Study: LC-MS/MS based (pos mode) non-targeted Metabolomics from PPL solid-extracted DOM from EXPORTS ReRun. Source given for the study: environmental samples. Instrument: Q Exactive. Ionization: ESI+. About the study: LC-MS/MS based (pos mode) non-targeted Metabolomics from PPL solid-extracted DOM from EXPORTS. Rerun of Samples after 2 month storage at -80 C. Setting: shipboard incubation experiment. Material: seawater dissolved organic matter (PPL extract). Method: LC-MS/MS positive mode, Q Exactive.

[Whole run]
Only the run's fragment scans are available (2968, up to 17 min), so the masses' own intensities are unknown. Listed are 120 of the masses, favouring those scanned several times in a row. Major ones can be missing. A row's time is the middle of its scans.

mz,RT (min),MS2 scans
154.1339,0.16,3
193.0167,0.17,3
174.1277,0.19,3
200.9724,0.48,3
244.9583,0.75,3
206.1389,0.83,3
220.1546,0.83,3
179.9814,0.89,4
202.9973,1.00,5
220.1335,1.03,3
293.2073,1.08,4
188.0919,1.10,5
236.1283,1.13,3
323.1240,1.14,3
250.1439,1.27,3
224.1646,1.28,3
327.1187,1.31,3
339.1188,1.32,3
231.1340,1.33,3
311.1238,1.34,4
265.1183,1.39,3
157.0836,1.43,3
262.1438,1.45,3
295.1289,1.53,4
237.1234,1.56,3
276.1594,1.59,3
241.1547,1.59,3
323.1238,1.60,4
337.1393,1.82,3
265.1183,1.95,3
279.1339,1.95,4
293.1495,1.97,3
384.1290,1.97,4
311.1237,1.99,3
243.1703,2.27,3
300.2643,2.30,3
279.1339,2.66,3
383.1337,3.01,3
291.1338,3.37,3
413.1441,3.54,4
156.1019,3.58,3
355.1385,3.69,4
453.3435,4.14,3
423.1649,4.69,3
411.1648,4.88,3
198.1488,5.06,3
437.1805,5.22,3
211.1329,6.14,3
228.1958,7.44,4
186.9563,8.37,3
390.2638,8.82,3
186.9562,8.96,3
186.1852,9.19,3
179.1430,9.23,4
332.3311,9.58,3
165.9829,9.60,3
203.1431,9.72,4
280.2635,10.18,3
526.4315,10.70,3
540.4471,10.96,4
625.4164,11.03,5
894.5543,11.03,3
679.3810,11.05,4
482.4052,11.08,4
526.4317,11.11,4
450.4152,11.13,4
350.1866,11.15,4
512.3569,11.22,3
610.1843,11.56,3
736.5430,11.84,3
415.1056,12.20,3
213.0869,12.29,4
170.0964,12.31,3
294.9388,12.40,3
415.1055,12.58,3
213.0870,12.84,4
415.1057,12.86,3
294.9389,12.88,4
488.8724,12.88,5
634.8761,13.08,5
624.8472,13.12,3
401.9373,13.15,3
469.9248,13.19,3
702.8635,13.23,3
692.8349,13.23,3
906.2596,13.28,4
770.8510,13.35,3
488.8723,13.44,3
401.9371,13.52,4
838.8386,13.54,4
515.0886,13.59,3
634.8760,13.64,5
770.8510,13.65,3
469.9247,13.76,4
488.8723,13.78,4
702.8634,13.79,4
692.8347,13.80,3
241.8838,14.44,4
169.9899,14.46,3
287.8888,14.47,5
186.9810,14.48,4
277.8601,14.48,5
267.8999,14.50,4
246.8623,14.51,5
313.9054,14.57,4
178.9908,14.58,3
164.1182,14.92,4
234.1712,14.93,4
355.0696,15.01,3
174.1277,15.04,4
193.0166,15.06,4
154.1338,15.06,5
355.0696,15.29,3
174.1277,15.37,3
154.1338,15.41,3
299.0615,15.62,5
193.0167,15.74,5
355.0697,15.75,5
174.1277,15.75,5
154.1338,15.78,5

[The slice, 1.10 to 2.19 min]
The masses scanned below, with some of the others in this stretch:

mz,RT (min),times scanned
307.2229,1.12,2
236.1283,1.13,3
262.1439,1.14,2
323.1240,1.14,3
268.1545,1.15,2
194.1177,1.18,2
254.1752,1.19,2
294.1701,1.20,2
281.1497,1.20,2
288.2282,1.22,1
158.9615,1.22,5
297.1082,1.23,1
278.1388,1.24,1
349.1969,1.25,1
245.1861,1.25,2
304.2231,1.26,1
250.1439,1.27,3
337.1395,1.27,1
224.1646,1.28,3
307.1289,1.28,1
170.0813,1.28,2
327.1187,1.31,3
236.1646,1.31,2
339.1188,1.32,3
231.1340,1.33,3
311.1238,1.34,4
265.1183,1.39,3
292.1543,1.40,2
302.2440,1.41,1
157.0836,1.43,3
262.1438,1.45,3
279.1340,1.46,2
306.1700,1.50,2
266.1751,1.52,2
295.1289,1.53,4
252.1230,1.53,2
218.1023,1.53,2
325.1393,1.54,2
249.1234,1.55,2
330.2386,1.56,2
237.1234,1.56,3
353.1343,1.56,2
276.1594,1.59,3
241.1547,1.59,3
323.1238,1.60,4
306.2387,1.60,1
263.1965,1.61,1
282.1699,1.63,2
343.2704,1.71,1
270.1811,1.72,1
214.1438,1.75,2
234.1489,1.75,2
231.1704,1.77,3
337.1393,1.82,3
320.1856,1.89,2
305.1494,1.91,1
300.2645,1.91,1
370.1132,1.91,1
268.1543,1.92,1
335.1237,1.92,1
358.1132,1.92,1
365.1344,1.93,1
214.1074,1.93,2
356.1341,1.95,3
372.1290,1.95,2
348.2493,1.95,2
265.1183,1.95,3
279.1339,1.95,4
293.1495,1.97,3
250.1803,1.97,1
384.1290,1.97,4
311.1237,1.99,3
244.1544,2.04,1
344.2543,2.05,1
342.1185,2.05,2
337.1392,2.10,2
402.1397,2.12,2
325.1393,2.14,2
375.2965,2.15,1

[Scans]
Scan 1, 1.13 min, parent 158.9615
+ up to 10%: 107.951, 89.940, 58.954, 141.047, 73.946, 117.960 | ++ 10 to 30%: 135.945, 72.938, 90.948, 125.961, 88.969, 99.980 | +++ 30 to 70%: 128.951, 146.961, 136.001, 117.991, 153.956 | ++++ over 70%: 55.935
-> Reads as salt cluster ion. Estimated probability 0.80.

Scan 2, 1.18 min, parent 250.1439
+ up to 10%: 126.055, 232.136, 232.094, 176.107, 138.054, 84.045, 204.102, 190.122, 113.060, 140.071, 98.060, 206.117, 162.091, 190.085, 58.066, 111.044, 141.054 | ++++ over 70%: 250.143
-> The ion is C14H20NO3+. Estimated probability 0.96.
Peak formulas, by exact mass:
- 58.066: C3H8N+
- 84.045: C4H6NO+
- 98.060: C5H8NO+
- 111.044: C6H7O2+
- 113.060: C6H9O2+
- 126.055: C6H8NO2+
- 138.054: C7H8NO2+
- 140.071: C7H10NO2+
- 162.091: C10H12NO+ loss of C4H8O2
- 176.107: C11H14NO+ loss of C3H6O2
- 190.122: C12H16NO+ loss of C2H4O2
- 204.102: C12H14NO2+ loss of C2H6O
- 206.117: C12H16NO2+ loss of C2H4O
- 250.143: C14H20NO3+ (precursor)

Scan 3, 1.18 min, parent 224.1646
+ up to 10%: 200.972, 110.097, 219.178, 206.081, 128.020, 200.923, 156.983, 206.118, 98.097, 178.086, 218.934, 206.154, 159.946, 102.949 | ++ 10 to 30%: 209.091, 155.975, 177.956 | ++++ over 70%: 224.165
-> Tentative composition C13H22NO2+. This scan alone may not settle the call.

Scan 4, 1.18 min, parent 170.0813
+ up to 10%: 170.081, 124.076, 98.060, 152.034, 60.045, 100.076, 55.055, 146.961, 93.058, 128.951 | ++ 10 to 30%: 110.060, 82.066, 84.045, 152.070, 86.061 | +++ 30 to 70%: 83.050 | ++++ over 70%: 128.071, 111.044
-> The ion is C8H12NO3+. Possibly formed in the source. Estimated probability 1.00.
Peak formulas, by exact mass:
- 55.055: C4H7+
- 60.045: C2H6NO+
- 82.066: C5H8N+ loss of C3H4O3
- 83.050: C5H7O+ loss of C3H5NO2
- 84.045: C4H6NO+ loss of C4H6O2
- 86.061: C4H8NO+ loss of C4H4O2
- 98.060: C5H8NO+ loss of C3H4O2
- 100.076: C5H10NO+ loss of C3H2O2
- 110.060: C6H8NO+ loss of C2H4O2
- 111.044: C6H7O2+ loss of C2H5NO
- 124.076: C7H10NO+ loss of CH2O2
- 128.071: C6H10NO2+ loss of C2H2O
- 152.070: C8H10NO2+ loss of H2O
- 170.081: C8H12NO3+ (precursor)

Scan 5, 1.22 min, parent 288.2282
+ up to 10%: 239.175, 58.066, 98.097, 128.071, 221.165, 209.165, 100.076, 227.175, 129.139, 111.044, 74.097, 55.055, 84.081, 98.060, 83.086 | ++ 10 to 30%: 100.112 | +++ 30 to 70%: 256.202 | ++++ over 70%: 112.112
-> Tentative composition C14H30N3O3+. Estimated probability 0.58.
Peak formulas, by exact mass:
- 58.066: C3H8N+
- 98.097: C6H12N+
- 100.112: C6H14N+
- 112.112: C7H14N+
- 128.071: C6H10NO2+
- 239.175: C13H23N2O2+
- 256.202: C13H26N3O2+ loss of CH4O

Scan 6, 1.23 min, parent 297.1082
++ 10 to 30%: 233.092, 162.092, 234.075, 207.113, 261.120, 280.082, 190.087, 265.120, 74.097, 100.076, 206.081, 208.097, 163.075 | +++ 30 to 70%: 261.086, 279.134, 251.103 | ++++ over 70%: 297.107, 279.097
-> Losses from the precursor: NH3 to 280.082, CH2O2 to 251.103, CH2O2 + H2O to 233.092. Fragments with one fitting formula: 100.076 C5H10NO+, 74.097 C4H12N+. Formula: undetermined. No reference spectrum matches.

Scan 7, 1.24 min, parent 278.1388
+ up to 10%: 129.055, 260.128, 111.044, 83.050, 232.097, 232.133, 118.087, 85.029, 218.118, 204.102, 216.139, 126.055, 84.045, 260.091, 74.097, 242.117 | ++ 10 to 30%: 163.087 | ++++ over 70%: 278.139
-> The ion is C15H20NO4+. Estimated probability 0.98.
Peak formulas, by exact mass:
- 74.097: C4H12N+
- 83.050: C5H7O+
- 84.045: C4H6NO+
- 85.029: C4H5O2+
- 111.044: C6H7O2+
- 118.087: C5H12NO2+
- 126.055: C6H8NO2+
- 129.055: C6H9O3+
- 204.102: C12H14NO2+ loss of C3H6O2
- 216.139: C14H18NO+ loss of CH2O3
- 218.118: C13H16NO2+ loss of C2H4O2
- 232.097: C13H14NO3+ loss of C2H6O
- 232.133: C14H18NO2+ loss of CH2O2
- 260.128: C15H18NO3+ loss of H2O
- 278.139: C15H20NO4+ (precursor)

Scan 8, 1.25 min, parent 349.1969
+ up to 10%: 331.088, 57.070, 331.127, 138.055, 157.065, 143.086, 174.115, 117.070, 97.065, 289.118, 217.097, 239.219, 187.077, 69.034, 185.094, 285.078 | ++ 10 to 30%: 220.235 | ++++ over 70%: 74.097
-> Fragments with one fitting formula: 138.055 C7H8NO2+, 74.097 C4H12N+, 57.070 C4H9+. Ranked ion formulas (unconfirmed): C15H29N2O7+, score 0.33. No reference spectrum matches.

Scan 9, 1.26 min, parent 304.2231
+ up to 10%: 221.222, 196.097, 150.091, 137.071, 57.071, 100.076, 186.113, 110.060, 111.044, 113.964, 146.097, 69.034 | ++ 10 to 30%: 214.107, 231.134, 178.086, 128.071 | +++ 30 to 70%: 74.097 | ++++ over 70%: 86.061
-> Tentative composition C14H30N3O4+. Another ion of the same compound would help confirm this. Estimated probability 0.55.
Peak formulas, by exact mass:
- 57.071: C4H9+
- 74.097: C4H12N+
- 86.061: C4H8NO+
- 100.076: C5H10NO+
- 110.060: C6H8NO+
- 111.044: C6H7O2+
- 128.071: C6H10NO2+
- 137.071: C7H9N2O+
- 150.091: C9H12NO+
- 186.113: C9H16NO3+
- 231.134: C10H19N2O4+ loss of C4H11N

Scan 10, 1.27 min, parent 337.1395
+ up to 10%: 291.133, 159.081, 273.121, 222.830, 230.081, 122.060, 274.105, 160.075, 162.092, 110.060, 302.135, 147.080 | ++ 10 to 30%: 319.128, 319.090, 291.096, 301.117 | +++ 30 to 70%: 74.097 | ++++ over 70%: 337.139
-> Tentative composition C16H21N2O6+.

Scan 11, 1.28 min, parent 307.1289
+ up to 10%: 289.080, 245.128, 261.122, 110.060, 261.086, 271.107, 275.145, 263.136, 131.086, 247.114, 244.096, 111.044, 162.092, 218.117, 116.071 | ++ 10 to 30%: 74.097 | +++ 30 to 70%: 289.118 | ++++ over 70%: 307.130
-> Tentative composition C15H19N2O5+. Estimated probability 0.81.
Peak formulas, by exact mass:
- 74.097: C4H12N+
- 110.060: C6H8NO+
- 111.044: C6H7O2+
- 116.071: C5H10NO2+
- 131.086: C10H11+
- 162.092: C10H12NO+
- 218.117: C13H16NO2+ loss of C2H3NO3
- 245.128: C14H17N2O2+ loss of CH2O3
- 289.118: C15H17N2O4+ loss of H2O
- 307.130: C15H19N2O5+ (precursor)

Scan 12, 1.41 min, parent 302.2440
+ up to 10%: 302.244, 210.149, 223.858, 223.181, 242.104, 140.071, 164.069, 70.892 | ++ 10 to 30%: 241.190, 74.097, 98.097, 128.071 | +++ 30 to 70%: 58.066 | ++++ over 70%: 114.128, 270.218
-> Losses from the precursor: CH4O to 270.218. Fragments with one fitting formula: 128.071 C6H10NO2+, 114.128 C7H16N+, 98.097 C6H12N+, 74.097 C4H12N+. Formula: undetermined. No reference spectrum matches.

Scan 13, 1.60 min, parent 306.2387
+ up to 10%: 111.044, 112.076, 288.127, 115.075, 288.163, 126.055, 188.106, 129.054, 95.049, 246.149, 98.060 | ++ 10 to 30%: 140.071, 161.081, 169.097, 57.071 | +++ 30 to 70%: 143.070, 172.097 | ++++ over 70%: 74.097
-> Fragments with one fitting formula: 161.081 C7H13O4+, 112.076 C6H10NO+, 74.097 C4H12N+. Formula: undetermined. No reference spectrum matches.

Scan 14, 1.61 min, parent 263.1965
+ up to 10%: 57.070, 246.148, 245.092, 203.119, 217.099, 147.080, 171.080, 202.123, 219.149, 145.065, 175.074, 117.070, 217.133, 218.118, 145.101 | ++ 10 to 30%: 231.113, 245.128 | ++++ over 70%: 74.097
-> Tentative composition C12H27N2O4+. Another ion of the same compound would help confirm this. Estimated probability 0.89.
Peak formulas, by exact mass:
- 57.070: C4H9+
- 74.097: C4H12N+

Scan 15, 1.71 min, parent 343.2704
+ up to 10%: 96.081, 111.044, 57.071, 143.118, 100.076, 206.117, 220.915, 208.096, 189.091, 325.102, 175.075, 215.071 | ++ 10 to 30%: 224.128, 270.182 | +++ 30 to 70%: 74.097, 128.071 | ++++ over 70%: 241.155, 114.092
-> Fragments with one fitting formula: 143.118 C7H15N2O+, 128.071 C6H10NO2+, 114.092 C6H12NO+, 111.044 C6H7O2+, 100.076 C5H10NO+, 96.081 C6H10N+, 74.097 C4H12N+. Formula: undetermined. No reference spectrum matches.

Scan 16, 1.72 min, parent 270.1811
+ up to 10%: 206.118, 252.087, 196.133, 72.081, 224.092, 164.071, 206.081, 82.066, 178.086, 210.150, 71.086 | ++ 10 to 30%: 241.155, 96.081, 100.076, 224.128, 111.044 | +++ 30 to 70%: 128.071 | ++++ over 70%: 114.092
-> Tentative composition C13H24N3O3+. Another ion of the same compound would help confirm this. Estimated probability 0.78.
Peak formulas, by exact mass:
- 96.081: C6H10N+
- 100.076: C5H10NO+
- 111.044: C6H7O2+
- 114.092: C6H12NO+
- 128.071: C6H10NO2+
- 206.118: C12H16NO2+
- 224.128: C12H18NO3+ loss of CH6N2
- 241.155: C12H21N2O3+ loss of CH3N

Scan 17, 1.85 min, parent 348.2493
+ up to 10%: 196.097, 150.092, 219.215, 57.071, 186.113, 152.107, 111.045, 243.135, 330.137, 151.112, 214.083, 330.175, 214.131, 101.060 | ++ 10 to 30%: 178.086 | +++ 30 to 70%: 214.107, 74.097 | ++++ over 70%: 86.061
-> Tentative composition C16H34N3O5+. Another ion of the same compound would help confirm this. Estimated probability 0.87.
Peak formulas, by exact mass:
- 74.097: C4H12N+
- 86.061: C4H8NO+
- 150.092: C9H12NO+
- 178.086: C10H12NO2+

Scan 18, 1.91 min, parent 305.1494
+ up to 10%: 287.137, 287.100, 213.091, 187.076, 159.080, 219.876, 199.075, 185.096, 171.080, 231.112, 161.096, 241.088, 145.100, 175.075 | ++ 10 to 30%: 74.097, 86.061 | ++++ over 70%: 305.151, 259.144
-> Likely formula C16H20N2O4 ([M+H]+, ion C16H21N2O4+). Estimated probability 0.73.
Peak formulas, by exact mass:
- 74.097: C4H12N+
- 86.061: C4H8NO+
- 159.080: C11H11O+
- 161.096: C11H13O+
- 175.075: C11H11O2+
- 185.096: C13H13O+
- 187.076: C12H11O2+
- 213.091: C14H13O2+ loss of C2H8N2O2
- 259.144: C15H19N2O2+ loss of CH2O2
- 305.151: C16H21N2O4+ (precursor)

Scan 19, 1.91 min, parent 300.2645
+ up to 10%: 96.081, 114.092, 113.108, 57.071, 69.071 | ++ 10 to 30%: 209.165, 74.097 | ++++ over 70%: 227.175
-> Tentative composition C16H34N3O2+. Estimated probability 0.67.
Peak formulas, by exact mass:
- 74.097: C4H12N+
- 96.081: C6H10N+
- 114.092: C6H12NO+
- 227.175: C12H23N2O2+ loss of C4H11N

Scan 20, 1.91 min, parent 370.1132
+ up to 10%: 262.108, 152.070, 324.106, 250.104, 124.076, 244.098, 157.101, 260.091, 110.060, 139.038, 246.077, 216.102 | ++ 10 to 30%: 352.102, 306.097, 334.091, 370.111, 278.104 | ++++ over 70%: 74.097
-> Tentative composition C16H20NO9+. Estimated probability 0.81.
Peak formulas, by exact mass:
- 74.097: C4H12N+
- 110.060: C6H8NO+
- 124.076: C7H10NO+
- 152.070: C8H10NO2+
- 157.101: C12H13+
- 216.102: C13H14NO2+
- 244.098: C14H14NO3+
- 246.077: C13H12NO4+
- 260.091: C14H14NO4+
- 262.108: C14H16NO4+
- 278.104: C14H16NO5+ loss of C2H4O4
- 306.097: C15H16NO6+ loss of CH2O2 + H2O
- 370.111: C16H20NO9+ (precursor)

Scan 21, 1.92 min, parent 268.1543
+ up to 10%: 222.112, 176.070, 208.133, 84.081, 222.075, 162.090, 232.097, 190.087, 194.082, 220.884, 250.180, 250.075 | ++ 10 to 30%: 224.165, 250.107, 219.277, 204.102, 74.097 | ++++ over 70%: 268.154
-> Tentative composition C14H22NO4+. This scan alone may not settle the call.

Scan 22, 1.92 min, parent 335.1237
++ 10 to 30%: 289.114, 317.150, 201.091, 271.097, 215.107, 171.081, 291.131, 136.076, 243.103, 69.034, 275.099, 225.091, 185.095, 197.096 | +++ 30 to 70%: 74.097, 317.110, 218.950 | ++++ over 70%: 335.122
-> Tentative composition C16H19N2O6+. Another ion of the same compound would help confirm this. Estimated probability 0.69.
Peak formulas, by exact mass:
- 69.034: C4H5O+
- 74.097: C4H12N+
- 136.076: C8H10NO+
- 171.081: C12H11O+
- 197.096: C14H13O+
- 201.091: C13H13O2+
- 215.107: C14H15O2+
- 225.091: C15H13O2+
- 243.103: C15H15O3+ loss of CH4N2O3
- 335.122: C16H19N2O6+ (precursor)

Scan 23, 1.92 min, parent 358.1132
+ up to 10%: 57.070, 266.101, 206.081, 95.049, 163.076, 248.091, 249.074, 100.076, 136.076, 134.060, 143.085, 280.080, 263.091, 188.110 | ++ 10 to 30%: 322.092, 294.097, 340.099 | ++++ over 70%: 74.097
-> Tentative composition C15H20NO9+. This scan alone may not settle the call. Estimated probability 0.88.
Peak formulas, by exact mass:
- 57.070: C4H9+
- 74.097: C4H12N+
- 95.049: C6H7O+
- 100.076: C5H10NO+
- 134.060: C8H8NO+
- 136.076: C8H10NO+
- 163.076: C10H11O2+
- 206.081: C11H12NO3+
- 248.091: C13H14NO4+
- 263.091: C14H15O5+ loss of CH5NO4
- 294.097: C14H16NO6+ loss of CH2O2 + H2O

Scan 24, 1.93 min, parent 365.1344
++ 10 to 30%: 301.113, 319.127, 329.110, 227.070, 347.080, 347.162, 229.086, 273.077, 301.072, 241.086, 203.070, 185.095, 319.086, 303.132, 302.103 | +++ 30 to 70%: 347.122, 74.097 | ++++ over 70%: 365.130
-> Fragments with one fitting formula: 74.097 C4H12N+. Formula: undetermined. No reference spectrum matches.

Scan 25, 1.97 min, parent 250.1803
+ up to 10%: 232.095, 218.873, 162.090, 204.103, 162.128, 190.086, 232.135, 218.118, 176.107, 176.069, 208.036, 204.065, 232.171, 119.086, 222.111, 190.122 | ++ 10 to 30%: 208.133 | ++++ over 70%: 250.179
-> Likely formula C15H23NO2 ([M+H]+, ion C15H24NO2+).

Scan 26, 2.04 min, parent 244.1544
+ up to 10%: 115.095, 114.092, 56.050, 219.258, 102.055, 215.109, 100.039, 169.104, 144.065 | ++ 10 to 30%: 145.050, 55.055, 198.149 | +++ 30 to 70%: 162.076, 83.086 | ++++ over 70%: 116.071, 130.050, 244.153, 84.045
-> Losses from the precursor: CH2O2 to 198.149. Fragments with one fitting formula: 130.050 C5H8NO3+, 116.071 C5H10NO2+, 114.092 C6H12NO+, 84.045 C4H6NO+, 83.086 C6H11+. Formula: undetermined. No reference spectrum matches.

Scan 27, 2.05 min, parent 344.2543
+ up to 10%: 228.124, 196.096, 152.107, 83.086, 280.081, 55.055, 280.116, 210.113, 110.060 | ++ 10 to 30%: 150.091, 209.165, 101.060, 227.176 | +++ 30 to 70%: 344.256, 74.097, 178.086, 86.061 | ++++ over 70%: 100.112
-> Likely formula C17H33N3O4 ([M+H]+, ion C17H34N3O4+). Estimated probability 0.86.
Peak formulas, by exact mass:
- 55.055: C4H7+
- 74.097: C4H12N+
- 83.086: C6H11+
- 86.061: C4H8NO+
- 100.112: C6H14N+
- 101.060: C5H9O2+
- 110.060: C6H8NO+
- 150.091: C9H12NO+
- 152.107: C9H14NO+
- 178.086: C10H12NO2+
- 209.165: C12H21N2O+
- 227.176: C12H23N2O2+
- 228.124: C11H18NO4+
- 344.256: C17H34N3O4+ (precursor)

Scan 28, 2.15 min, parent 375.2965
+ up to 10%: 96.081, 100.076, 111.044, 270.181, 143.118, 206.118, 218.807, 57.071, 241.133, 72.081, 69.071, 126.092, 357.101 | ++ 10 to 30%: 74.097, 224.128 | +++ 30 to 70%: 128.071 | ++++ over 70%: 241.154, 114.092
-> Tentative composition C18H39N4O4+. Another ion of the same compound would help confirm this. Estimated probability 0.88.
Peak formulas, by exact mass:
- 74.097: C4H12N+
- 96.081: C6H10N+
- 100.076: C5H10NO+
- 111.044: C6H7O2+
- 114.092: C6H12NO+
- 128.071: C6H10NO2+
- 143.118: C7H15N2O+
- 206.118: C12H16NO2+

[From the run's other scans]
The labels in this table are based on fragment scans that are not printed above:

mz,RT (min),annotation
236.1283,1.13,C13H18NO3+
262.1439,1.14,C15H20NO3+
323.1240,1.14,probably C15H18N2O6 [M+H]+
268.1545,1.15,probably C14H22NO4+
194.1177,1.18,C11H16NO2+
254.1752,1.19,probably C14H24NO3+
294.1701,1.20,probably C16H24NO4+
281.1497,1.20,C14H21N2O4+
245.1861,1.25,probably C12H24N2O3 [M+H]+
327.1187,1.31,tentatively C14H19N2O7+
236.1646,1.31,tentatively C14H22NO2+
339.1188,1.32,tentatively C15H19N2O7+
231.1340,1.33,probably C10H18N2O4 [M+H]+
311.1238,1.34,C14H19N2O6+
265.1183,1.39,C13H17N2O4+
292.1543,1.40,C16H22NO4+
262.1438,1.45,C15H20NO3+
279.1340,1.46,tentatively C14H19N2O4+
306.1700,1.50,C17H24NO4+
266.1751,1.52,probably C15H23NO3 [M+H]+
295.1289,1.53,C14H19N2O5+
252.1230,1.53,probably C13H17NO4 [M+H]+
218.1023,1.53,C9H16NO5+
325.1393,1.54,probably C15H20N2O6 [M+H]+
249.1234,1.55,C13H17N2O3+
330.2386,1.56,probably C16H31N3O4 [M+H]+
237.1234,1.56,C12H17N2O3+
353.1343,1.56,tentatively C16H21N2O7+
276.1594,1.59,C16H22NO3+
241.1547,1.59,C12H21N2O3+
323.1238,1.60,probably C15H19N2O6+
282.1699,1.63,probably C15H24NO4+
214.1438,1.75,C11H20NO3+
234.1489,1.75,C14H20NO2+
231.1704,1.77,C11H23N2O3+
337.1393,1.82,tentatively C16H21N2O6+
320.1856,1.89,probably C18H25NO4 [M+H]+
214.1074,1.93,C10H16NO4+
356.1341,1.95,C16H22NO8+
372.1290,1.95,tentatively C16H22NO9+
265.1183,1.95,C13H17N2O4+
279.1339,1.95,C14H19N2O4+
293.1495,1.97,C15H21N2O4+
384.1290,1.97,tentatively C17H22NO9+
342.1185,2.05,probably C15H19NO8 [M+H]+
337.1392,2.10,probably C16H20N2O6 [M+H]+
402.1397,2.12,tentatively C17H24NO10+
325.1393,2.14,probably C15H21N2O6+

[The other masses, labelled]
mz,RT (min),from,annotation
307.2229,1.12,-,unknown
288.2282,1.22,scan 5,tentatively C14H30N3O3+
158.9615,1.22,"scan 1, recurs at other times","probably a salt cluster ion (perhaps background, or a peak's tail)"
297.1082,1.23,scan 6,unknown
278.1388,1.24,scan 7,C15H20NO4+
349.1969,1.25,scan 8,unknown
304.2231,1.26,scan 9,tentatively C14H30N3O4+
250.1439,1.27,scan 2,C14H20NO3+
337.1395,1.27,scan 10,tentatively C16H21N2O6+
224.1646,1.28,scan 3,tentatively C13H22NO2+
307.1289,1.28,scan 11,tentatively C15H19N2O5+
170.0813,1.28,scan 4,C8H12NO3+
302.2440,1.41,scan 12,unknown
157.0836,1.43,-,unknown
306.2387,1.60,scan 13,unknown
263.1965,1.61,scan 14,tentatively C12H27N2O4+
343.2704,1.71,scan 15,unknown
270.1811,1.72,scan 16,tentatively C13H24N3O3+
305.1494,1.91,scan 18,probably C16H20N2O4 [M+H]+
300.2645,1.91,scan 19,tentatively C16H34N3O2+
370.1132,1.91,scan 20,tentatively C16H20NO9+
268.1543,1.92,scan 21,tentatively C14H22NO4+
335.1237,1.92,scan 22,tentatively C16H19N2O6+
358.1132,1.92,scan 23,tentatively C15H20NO9+
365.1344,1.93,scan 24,unknown
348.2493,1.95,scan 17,tentatively C16H34N3O5+
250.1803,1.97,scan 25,probably C15H23NO2 [M+H]+
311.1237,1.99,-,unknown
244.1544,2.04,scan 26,unknown
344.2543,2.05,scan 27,probably C17H33N3O4 [M+H]+
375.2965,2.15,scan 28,tentatively C18H39N4O4+